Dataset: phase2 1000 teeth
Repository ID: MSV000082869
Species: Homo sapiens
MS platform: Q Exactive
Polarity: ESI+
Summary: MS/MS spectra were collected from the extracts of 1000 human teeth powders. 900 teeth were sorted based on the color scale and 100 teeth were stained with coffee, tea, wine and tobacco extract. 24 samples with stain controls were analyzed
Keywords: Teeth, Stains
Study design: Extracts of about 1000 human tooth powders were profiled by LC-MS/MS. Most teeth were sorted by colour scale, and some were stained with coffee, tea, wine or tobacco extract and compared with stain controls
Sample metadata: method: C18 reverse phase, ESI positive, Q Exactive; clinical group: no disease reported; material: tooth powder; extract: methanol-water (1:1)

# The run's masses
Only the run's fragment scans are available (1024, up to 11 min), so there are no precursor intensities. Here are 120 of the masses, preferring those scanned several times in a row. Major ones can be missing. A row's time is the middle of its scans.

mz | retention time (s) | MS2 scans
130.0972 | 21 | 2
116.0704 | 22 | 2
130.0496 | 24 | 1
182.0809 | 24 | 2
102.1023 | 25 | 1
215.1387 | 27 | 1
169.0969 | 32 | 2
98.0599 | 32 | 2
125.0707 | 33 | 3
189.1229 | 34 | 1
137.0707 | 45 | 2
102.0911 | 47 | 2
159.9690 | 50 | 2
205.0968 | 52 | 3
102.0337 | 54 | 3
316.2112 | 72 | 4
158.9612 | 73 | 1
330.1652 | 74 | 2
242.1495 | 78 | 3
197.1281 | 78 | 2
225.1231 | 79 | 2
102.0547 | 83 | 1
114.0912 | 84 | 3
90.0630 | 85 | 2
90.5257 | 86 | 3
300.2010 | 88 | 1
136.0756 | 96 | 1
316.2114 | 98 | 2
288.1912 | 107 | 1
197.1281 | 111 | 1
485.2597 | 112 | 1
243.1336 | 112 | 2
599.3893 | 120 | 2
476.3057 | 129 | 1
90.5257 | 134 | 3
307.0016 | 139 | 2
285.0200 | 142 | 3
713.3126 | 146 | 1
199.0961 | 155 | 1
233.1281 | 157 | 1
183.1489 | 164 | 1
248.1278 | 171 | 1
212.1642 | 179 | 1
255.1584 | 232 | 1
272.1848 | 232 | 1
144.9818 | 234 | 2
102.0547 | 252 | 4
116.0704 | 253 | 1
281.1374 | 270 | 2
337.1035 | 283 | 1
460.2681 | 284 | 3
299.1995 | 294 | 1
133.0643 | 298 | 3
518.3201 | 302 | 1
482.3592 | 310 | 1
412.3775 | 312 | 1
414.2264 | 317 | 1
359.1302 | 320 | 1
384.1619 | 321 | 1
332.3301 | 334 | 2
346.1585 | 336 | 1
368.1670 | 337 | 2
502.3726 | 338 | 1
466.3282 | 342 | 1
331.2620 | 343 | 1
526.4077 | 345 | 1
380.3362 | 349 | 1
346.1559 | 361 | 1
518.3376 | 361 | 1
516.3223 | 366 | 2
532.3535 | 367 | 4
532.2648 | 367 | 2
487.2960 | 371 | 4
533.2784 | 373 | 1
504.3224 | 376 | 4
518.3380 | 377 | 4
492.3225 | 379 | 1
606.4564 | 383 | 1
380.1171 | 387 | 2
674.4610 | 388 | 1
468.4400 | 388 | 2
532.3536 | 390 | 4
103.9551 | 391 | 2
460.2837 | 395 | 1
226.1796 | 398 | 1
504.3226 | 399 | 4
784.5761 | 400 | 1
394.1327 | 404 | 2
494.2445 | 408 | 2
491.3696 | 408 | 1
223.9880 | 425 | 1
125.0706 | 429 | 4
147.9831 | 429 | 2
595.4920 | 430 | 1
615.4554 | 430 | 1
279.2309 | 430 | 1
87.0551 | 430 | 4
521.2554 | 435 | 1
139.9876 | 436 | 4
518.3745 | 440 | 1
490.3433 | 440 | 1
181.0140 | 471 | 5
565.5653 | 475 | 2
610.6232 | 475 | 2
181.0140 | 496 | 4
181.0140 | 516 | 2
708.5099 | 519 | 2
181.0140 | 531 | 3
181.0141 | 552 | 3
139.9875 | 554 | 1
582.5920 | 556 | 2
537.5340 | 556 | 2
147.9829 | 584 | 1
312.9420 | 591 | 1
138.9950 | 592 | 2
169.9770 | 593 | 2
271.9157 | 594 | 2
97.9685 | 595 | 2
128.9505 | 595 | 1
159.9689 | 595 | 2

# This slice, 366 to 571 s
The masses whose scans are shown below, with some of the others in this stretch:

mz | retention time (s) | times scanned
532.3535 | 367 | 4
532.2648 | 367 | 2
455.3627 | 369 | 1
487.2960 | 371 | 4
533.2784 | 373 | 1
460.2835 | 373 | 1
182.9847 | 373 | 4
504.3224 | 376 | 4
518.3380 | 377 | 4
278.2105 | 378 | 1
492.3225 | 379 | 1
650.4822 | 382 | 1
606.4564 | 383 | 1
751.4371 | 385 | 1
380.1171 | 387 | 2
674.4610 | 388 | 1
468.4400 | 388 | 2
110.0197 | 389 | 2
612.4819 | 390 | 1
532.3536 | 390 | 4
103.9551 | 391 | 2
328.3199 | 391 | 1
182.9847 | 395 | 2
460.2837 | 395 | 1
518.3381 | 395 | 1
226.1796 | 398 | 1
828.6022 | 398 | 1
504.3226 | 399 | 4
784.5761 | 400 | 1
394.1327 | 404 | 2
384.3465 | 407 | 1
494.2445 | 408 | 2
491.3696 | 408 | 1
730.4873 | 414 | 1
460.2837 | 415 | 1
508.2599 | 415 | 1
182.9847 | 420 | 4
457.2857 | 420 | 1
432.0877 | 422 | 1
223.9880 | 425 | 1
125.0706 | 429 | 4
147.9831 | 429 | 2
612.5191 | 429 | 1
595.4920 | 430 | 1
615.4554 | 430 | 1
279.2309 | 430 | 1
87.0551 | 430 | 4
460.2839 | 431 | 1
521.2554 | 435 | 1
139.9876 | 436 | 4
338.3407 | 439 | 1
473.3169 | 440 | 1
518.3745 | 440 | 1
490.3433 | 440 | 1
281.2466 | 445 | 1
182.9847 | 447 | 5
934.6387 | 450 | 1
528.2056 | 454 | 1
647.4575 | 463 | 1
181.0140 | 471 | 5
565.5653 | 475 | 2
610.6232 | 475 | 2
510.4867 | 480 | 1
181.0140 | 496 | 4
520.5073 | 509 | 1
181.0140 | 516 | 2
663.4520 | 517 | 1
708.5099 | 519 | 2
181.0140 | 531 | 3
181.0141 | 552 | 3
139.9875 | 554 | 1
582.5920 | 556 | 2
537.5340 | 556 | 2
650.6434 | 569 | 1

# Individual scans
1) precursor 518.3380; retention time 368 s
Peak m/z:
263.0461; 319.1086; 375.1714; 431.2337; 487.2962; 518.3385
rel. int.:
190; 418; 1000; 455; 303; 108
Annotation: Ranked ion formulas (unconfirmed): C30H49NO4P+ 0.43. Losses from the precursor: CH5N to 487.2962.

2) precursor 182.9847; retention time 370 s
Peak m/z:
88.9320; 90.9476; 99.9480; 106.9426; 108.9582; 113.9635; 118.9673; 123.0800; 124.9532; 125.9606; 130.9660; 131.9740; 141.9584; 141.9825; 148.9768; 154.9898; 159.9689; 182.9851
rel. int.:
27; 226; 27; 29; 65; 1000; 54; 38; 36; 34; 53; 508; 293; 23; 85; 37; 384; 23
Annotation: Likely inorganic or metal-containing ion.

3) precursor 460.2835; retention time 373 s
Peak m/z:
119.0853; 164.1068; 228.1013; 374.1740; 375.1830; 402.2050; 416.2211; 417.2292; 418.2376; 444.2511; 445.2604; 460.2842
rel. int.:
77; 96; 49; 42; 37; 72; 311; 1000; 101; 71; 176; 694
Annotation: Formula C30H37NO3 ([M+H]+), rings plus double bonds: 13. No structure assigned.
Assigned peaks:
  m/z 119.0853 C9H11+
  m/z 164.1068 C10H14NO+
  m/z 228.1013 C14H14NO2+
  m/z 374.1740 C24H24NO3+ loss of C6H14
  m/z 402.2050 C26H28NO3+ loss of C4H10
  m/z 416.2211 C27H30NO3+ loss of C3H8
  m/z 417.2292 C27H31NO3+•
  m/z 418.2376 C27H32NO3+ loss of C3H6
  m/z 444.2511 C29H34NO3+ loss of CH4
  m/z 445.2604 C29H35NO3+•
  m/z 460.2842 C30H38NO3+ precursor

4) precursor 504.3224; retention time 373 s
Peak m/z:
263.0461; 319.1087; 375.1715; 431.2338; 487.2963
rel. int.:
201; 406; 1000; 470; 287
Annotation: Tentatively CC(C)(C)c1cc2c(c(C(C)(C)C)c1)OP(=O)(O)Oc1c(cc(C(C)(C)C)cc1C(C)(C)C)C2 (C29H43O4P, [M+NH4]+).
Assigned peaks:
  m/z 263.0461 C13H12O4P+
  m/z 319.1087 C17H20O4P+
  m/z 375.1715 C21H28O4P+
  m/z 431.2338 C25H36O4P+ loss of C4H11N
  m/z 487.2963 C29H44O4P+ loss of NH3
Structure candidates for C29H43O4P [M+NH4]+, most likely first:
  0.63 CC(C)(C)c1cc2c(c(C(C)(C)C)c1)OP(=O)(O)Oc1c(cc(C(C)(C)C)cc1C(C)(C)C)C2
  0.37 none of these

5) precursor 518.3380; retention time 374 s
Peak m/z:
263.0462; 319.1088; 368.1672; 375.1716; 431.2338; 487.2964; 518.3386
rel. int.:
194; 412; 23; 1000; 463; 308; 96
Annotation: Ranked ion formulas (unconfirmed): C30H49NO4P+ 0.37. Losses from the precursor: CH5N to 487.2964.

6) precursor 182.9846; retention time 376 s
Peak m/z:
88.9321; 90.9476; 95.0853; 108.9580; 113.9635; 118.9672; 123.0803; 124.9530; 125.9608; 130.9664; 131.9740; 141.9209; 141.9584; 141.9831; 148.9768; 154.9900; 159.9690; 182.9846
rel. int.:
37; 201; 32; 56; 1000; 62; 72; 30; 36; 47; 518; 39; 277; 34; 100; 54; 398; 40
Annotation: Likely inorganic or metal-containing ion.

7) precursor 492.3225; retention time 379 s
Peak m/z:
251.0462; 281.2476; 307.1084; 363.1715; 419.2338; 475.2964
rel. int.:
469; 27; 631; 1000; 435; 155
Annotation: Tentatively bis(2,4-ditert-butylphenyl) hydrogen phosphate, CC(C)(C)c1ccc(OP(=O)(O)Oc2ccc(C(C)(C)C)cc2C(C)(C)C)c(C(C)(C)C)c1 (C28H43O4P, [M+NH4]+). Likely class: Organic phosphoric acids and derivatives.
Assigned peaks:
  m/z 251.0462 C12H12O4P+
  m/z 307.1084 C16H20O4P+
  m/z 363.1715 C20H28O4P+
  m/z 419.2338 C24H36O4P+ loss of C4H11N
  m/z 475.2964 C28H44O4P+ loss of NH3
Structure candidates for C28H43O4P [M+NH4]+, most likely first:
  0.64 bis(2,4-ditert-butylphenyl) hydrogen phosphate, CC(C)(C)c1ccc(OP(=O)(O)Oc2ccc(C(C)(C)C)cc2C(C)(C)C)c(C(C)(C)C)c1
  0.04 bis(2,6-ditert-butylphenyl) hydrogen phosphate, CC(C)(C)c1cccc(C(C)(C)C)c1OP(=O)(O)Oc1c(C(C)(C)C)cccc1C(C)(C)C
  0.03 bis(3,5-ditert-butylphenyl) hydrogen phosphate, CC(C)(C)c1cc(OP(=O)(O)Oc2cc(C(C)(C)C)cc(C(C)(C)C)c2)cc(C(C)(C)C)c1
  0.29 none of these

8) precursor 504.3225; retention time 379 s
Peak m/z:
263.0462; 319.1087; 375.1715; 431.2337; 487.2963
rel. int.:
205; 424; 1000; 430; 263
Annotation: Tentatively CC(C)(C)c1cc2c(c(C(C)(C)C)c1)OP(=O)(O)Oc1c(cc(C(C)(C)C)cc1C(C)(C)C)C2 (C29H43O4P, [M+NH4]+).
Assigned peaks:
  m/z 263.0462 C13H12O4P+
  m/z 319.1087 C17H20O4P+
  m/z 375.1715 C21H28O4P+
  m/z 431.2337 C25H36O4P+ loss of C4H11N
  m/z 487.2963 C29H44O4P+ loss of NH3
Structure candidates for C29H43O4P [M+NH4]+, most likely first:
  0.63 CC(C)(C)c1cc2c(c(C(C)(C)C)c1)OP(=O)(O)Oc1c(cc(C(C)(C)C)cc1C(C)(C)C)C2
  0.37 none of these

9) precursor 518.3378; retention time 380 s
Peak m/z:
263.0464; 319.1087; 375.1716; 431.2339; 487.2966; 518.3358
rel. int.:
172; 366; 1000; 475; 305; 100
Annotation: Ranked ion formulas (unconfirmed): C30H49NO4P+ 0.40. Losses from the precursor: CH5N to 487.2966.

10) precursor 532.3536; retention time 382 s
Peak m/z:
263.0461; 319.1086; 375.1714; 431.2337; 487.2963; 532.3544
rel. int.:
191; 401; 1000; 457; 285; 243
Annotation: Ranked ion formulas (unconfirmed): C31H51NO4P+ 0.42. Losses from the precursor: C2H7N to 487.2963.

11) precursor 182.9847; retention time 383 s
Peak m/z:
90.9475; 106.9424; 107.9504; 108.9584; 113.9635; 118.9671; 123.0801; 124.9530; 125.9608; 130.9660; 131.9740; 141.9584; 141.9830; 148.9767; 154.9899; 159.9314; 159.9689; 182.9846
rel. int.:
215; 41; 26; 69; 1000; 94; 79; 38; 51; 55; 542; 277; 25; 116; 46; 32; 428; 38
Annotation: Likely inorganic or metal-containing ion.

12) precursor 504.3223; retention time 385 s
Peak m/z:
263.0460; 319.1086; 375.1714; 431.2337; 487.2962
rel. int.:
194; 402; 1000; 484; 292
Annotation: Tentatively CC(C)(C)c1cc2c(c(C(C)(C)C)c1)OP(=O)(O)Oc1c(cc(C(C)(C)C)cc1C(C)(C)C)C2 (C29H43O4P, [M+NH4]+).
Assigned peaks:
  m/z 263.0460 C13H12O4P+
  m/z 319.1086 C17H20O4P+
  m/z 375.1714 C21H28O4P+
  m/z 431.2337 C25H36O4P+ loss of C4H11N
  m/z 487.2962 C29H44O4P+ loss of NH3
Structure candidates for C29H43O4P [M+NH4]+, most likely first:
  0.63 CC(C)(C)c1cc2c(c(C(C)(C)C)c1)OP(=O)(O)Oc1c(cc(C(C)(C)C)cc1C(C)(C)C)C2
  0.37 none of these

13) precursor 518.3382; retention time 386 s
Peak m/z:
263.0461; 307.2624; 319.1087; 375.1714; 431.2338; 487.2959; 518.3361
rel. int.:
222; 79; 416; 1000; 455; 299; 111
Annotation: Ranked ion formulas (unconfirmed): C30H49NO4P+ 0.36. Losses from the precursor: CH5N to 487.2959.

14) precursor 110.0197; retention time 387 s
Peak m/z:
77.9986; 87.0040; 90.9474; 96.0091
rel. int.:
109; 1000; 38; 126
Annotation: Likely inorganic or metal-containing ion.

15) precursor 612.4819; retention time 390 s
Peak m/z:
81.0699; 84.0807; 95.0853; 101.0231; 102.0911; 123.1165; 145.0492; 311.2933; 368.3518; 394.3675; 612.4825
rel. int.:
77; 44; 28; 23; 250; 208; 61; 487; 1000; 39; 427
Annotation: Ion formula probably C35H66NO7+.
Assigned peaks:
  m/z 81.0699 C6H9+
  m/z 84.0807 C5H10N+
  m/z 102.0911 C5H12NO+
  m/z 123.1165 C9H15+
  m/z 145.0492 C6H9O4+
  m/z 311.2933 C20H39O2+
  m/z 368.3518 C23H46NO2+
  m/z 612.4825 C35H66NO7+ precursor

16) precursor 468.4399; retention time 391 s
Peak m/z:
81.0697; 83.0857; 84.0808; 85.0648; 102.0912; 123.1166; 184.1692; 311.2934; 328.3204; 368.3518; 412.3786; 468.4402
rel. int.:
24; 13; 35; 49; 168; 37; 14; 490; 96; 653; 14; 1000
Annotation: Likely CCCCCCCCCCCCCCCCCC(=O)OCCN1C(C)(C)CC(O)CC1(C)C or a close isomer (C29H57NO3, [M+H]+). Likely class: Fatty Acyls.
Assigned peaks:
  m/z 84.0808 C5H10N+
  m/z 85.0648 C5H9O+
  m/z 102.0912 C5H12NO+
  m/z 123.1166 C9H15+
  m/z 311.2934 C20H39O2+
  m/z 328.3204 C20H42NO2+
  m/z 368.3518 C23H46NO2+
  m/z 468.4402 C29H58NO3+ precursor

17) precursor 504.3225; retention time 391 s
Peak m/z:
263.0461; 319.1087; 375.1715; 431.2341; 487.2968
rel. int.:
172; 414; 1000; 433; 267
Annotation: Tentatively CC(C)(C)c1cc2c(c(C(C)(C)C)c1)OP(=O)(O)Oc1c(cc(C(C)(C)C)cc1C(C)(C)C)C2 (C29H43O4P, [M+NH4]+).
Assigned peaks:
  m/z 263.0461 C13H12O4P+
  m/z 319.1087 C17H20O4P+
  m/z 375.1715 C21H28O4P+
  m/z 431.2341 C25H36O4P+ loss of C4H11N
  m/z 487.2968 C29H44O4P+ loss of NH3
Structure candidates for C29H43O4P [M+NH4]+, most likely first:
  0.63 CC(C)(C)c1cc2c(c(C(C)(C)C)c1)OP(=O)(O)Oc1c(cc(C(C)(C)C)cc1C(C)(C)C)C2
  0.37 none of these

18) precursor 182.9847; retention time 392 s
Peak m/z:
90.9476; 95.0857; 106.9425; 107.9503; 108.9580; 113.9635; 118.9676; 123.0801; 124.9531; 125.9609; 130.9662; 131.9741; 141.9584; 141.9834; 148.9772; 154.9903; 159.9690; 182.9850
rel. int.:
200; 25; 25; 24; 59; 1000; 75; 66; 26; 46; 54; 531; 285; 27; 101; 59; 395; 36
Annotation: Likely inorganic or metal-containing ion.

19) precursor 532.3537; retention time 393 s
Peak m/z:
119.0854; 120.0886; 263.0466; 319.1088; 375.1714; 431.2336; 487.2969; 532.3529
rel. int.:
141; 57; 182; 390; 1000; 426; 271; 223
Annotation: Ion formula probably C31H48NO6+. What was isolated is the M+2 isotope of that ion.

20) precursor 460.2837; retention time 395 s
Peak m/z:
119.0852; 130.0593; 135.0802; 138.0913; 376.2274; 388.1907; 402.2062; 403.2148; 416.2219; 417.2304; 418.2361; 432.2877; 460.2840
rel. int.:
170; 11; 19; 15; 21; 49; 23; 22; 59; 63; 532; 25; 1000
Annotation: Ion formula probably C30H38NO3+. This ion alone may not settle the call.
Assigned peaks:
  m/z 119.0852 C9H11+
  m/z 388.1907 C25H26NO3+ loss of C5H12
  m/z 402.2062 C26H28NO3+ loss of C4H10
  m/z 416.2219 C27H30NO3+ loss of C3H8
  m/z 417.2304 C27H31NO3+•
  m/z 418.2361 C27H32NO3+ loss of C3H6
  m/z 432.2877 C29H38NO2+ loss of CO
  m/z 460.2840 C30H38NO3+ precursor

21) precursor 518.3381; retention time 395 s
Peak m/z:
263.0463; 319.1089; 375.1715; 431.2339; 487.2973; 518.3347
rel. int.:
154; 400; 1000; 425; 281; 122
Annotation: Ranked ion formulas (unconfirmed): C30H49NO4P+ 0.44. Losses from the precursor: CH5N to 487.2973.

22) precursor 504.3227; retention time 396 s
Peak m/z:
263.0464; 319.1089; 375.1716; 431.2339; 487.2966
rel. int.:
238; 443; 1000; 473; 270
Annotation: Tentatively CC(C)(C)c1cc2c(c(C(C)(C)C)c1)OP(=O)(O)Oc1c(cc(C(C)(C)C)cc1C(C)(C)C)C2 (C29H43O4P, [M+NH4]+).
Assigned peaks:
  m/z 263.0464 C13H12O4P+
  m/z 319.1089 C17H20O4P+
  m/z 375.1716 C21H28O4P+
  m/z 431.2339 C25H36O4P+ loss of C4H11N
  m/z 487.2966 C29H44O4P+ loss of NH3
Structure candidates for C29H43O4P [M+NH4]+, most likely first:
  0.63 CC(C)(C)c1cc2c(c(C(C)(C)C)c1)OP(=O)(O)Oc1c(cc(C(C)(C)C)cc1C(C)(C)C)C2
  0.37 none of these

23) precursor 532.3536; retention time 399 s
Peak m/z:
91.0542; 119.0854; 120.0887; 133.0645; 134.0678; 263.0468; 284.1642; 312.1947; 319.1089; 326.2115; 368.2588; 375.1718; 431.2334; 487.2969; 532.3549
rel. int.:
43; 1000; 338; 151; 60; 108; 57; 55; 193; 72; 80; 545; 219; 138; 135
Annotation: Losses from the precursor: C2H7N to 487.2969. Small ions: 119.0854 C9H11+.

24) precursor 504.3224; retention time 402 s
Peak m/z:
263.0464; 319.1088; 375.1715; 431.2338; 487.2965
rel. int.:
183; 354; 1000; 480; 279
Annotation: Tentatively CC(C)(C)c1cc2c(c(C(C)(C)C)c1)OP(=O)(O)Oc1c(cc(C(C)(C)C)cc1C(C)(C)C)C2 (C29H43O4P, [M+NH4]+).
Assigned peaks:
  m/z 263.0464 C13H12O4P+
  m/z 319.1088 C17H20O4P+
  m/z 375.1715 C21H28O4P+
  m/z 431.2338 C25H36O4P+ loss of C4H11N
  m/z 487.2965 C29H44O4P+ loss of NH3
Structure candidates for C29H43O4P [M+NH4]+, most likely first:
  0.63 CC(C)(C)c1cc2c(c(C(C)(C)C)c1)OP(=O)(O)Oc1c(cc(C(C)(C)C)cc1C(C)(C)C)C2
  0.37 none of these

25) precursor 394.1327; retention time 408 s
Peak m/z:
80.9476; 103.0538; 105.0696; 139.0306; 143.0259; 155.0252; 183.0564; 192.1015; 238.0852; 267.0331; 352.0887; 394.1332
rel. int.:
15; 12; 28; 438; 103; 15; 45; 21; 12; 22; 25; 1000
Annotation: Ranked ion formulas (unconfirmed): C21H26Cl2NO2+ 0.37. Small ions: 105.0696 C8H9+.

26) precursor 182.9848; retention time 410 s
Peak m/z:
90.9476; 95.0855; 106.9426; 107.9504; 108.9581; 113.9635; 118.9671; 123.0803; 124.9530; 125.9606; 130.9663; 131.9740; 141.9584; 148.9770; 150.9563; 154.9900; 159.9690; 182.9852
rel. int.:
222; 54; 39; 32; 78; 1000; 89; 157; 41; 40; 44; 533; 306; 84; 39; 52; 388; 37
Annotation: Likely inorganic or metal-containing ion.

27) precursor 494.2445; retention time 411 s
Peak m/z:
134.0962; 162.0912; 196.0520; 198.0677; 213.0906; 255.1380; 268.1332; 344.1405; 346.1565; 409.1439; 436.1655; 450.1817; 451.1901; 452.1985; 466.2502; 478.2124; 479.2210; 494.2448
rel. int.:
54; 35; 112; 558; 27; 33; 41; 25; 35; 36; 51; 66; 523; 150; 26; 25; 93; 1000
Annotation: Ranked ion formulas (unconfirmed): C29H37NO4P+ 0.15. Losses from the precursor: C3H6 to 452.1985. Small ions: 134.0962 C9H12N+.

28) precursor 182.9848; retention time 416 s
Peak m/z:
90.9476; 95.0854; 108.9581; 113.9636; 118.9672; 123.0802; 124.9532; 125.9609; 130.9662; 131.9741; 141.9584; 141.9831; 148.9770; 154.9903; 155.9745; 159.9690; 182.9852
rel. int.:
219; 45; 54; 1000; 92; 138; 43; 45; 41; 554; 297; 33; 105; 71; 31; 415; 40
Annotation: Likely inorganic or metal-containing ion.

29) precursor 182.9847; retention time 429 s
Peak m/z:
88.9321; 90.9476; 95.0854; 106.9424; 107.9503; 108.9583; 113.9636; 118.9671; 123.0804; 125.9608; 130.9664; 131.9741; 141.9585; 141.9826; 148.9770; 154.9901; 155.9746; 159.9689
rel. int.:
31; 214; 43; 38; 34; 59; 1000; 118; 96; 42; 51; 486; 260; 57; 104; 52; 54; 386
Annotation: Likely inorganic or metal-containing ion.

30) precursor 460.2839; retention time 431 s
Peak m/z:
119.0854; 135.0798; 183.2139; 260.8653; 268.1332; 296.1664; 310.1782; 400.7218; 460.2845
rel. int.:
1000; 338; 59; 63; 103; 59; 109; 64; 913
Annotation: Ion formula probably C30H38NO3+.
Assigned peaks:
  m/z 119.0854 C9H11+
  m/z 135.0798 C9H11O+
  m/z 268.1332 C17H18NO2+
  m/z 460.2845 C30H38NO3+ precursor

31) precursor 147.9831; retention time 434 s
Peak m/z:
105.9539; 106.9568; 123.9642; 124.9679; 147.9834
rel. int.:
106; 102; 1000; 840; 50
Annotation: Likely inorganic or metal-containing ion.

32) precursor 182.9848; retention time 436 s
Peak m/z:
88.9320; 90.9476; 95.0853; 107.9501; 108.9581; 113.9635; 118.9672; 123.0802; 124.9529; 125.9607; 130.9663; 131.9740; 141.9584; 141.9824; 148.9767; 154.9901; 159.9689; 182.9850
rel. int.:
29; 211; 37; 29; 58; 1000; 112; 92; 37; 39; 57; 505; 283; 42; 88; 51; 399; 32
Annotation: Likely inorganic or metal-containing ion.

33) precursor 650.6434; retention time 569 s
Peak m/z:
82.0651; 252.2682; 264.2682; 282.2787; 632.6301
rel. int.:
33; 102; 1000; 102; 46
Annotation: Lipid: Cer 18:1;O2/24:0 (C42H83NO3, [M+H]+).
Assigned peaks:
  m/z 252.2682 C17H34N+
  m/z 264.2682 C18H34N+
  m/z 282.2787 C18H36NO+

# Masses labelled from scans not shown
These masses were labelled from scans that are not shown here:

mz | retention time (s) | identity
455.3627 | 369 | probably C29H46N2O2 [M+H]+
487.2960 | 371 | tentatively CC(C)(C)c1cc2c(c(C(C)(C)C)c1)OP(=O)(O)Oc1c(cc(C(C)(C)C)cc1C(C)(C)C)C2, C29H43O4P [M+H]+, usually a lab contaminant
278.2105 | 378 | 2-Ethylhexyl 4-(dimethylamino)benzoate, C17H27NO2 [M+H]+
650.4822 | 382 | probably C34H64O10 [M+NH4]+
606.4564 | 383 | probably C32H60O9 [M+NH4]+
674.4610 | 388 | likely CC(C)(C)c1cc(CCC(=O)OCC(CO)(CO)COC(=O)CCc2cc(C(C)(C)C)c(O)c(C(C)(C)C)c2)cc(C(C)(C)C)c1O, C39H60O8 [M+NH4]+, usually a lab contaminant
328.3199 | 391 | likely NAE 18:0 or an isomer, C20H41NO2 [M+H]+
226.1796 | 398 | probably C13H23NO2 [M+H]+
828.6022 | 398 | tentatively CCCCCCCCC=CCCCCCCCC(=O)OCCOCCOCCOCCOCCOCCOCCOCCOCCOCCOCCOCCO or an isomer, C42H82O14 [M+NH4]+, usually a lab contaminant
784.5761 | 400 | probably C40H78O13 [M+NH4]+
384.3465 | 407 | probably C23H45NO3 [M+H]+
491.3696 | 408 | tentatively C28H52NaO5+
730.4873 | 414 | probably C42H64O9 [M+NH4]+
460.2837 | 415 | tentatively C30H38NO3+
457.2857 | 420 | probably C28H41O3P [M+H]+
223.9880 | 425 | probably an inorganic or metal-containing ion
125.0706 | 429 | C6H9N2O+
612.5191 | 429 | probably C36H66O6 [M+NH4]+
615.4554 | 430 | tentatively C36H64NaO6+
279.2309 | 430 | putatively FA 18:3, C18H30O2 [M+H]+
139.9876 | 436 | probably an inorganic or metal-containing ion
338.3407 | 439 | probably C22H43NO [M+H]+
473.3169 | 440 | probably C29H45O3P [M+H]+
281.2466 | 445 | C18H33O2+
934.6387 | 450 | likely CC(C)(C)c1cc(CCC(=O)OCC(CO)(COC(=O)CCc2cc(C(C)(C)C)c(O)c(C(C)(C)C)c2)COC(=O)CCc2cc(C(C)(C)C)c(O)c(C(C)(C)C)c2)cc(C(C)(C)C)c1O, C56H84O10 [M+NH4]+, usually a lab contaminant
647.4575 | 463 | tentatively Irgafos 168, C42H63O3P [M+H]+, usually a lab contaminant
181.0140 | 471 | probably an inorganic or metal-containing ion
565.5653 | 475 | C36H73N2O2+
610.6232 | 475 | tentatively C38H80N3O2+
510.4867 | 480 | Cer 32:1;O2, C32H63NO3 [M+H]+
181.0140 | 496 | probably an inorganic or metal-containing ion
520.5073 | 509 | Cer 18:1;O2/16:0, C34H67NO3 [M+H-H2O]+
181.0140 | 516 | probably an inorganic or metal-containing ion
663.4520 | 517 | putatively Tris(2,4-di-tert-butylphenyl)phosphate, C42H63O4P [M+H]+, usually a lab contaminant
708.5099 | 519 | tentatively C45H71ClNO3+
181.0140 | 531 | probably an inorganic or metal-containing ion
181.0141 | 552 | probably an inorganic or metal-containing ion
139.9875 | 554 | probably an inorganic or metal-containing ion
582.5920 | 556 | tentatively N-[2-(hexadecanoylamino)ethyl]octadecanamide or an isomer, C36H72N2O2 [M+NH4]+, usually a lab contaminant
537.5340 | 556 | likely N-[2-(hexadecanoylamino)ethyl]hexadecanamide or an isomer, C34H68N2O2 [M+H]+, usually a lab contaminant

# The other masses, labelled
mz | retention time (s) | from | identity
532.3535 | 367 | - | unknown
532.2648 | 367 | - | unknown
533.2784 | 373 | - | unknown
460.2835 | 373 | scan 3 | probably C30H37NO3 [M+H]+
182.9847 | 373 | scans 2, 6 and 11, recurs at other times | probably an inorganic or metal-containing ion (perhaps background, or a peak's tail)
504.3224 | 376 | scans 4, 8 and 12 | tentatively CC(C)(C)c1cc2c(c(C(C)(C)C)c1)OP(=O)(O)Oc1c(cc(C(C)(C)C)cc1C(C)(C)C)C2, C29H43O4P [M+NH4]+, usually a lab contaminant
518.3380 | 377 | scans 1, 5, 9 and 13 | unknown
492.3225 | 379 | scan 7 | tentatively bis(2,4-ditert-butylphenyl) hydrogen phosphate, C28H43O4P [M+NH4]+, usually a lab contaminant
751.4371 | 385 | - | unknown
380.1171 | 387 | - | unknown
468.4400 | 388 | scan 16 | likely CCCCCCCCCCCCCCCCCC(=O)OCCN1C(C)(C)CC(O)CC1(C)C or an isomer, C29H57NO3 [M+H]+, usually a lab contaminant
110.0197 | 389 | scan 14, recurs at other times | probably an inorganic or metal-containing ion (perhaps background, or a peak's tail)
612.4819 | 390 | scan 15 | tentatively C35H66NO7+
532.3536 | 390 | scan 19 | perhaps an isotope peak of C31H48NO6+
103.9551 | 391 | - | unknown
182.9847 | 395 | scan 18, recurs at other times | probably an inorganic or metal-containing ion (perhaps background, or a peak's tail)
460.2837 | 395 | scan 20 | tentatively C30H38NO3+
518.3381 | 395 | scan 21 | unknown
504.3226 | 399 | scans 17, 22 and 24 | tentatively CC(C)(C)c1cc2c(c(C(C)(C)C)c1)OP(=O)(O)Oc1c(cc(C(C)(C)C)cc1C(C)(C)C)C2, C29H43O4P [M+NH4]+, usually a lab contaminant
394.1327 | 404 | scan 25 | unknown
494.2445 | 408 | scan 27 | unknown
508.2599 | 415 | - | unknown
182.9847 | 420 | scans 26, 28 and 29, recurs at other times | probably an inorganic or metal-containing ion (perhaps background, or a peak's tail)
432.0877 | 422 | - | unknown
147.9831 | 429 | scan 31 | probably an inorganic or metal-containing ion
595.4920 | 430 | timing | probably [M+H]+ of the molecule that gives 612.5191 (C36H66O6)
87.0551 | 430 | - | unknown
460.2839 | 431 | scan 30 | tentatively C30H38NO3+
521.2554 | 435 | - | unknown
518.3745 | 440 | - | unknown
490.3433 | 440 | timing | probably [M+NH4]+ of the molecule that gives 473.3169 (C29H45O3P)
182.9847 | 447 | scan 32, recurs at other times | probably an inorganic or metal-containing ion (perhaps background, or a peak's tail)
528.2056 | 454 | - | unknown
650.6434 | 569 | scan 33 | Cer 18:1;O2/24:0, C42H83NO3 [M+H]+

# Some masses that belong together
- At 429 s, 2 masses probably come from one molecule, C36H66O6: 612.5191 [M+NH4]+ and 595.4920 [M+H]+.
- At 440 s, 2 masses probably come from one molecule, C29H45O3P: 473.3169 [M+H]+ and 490.3433 [M+NH4]+.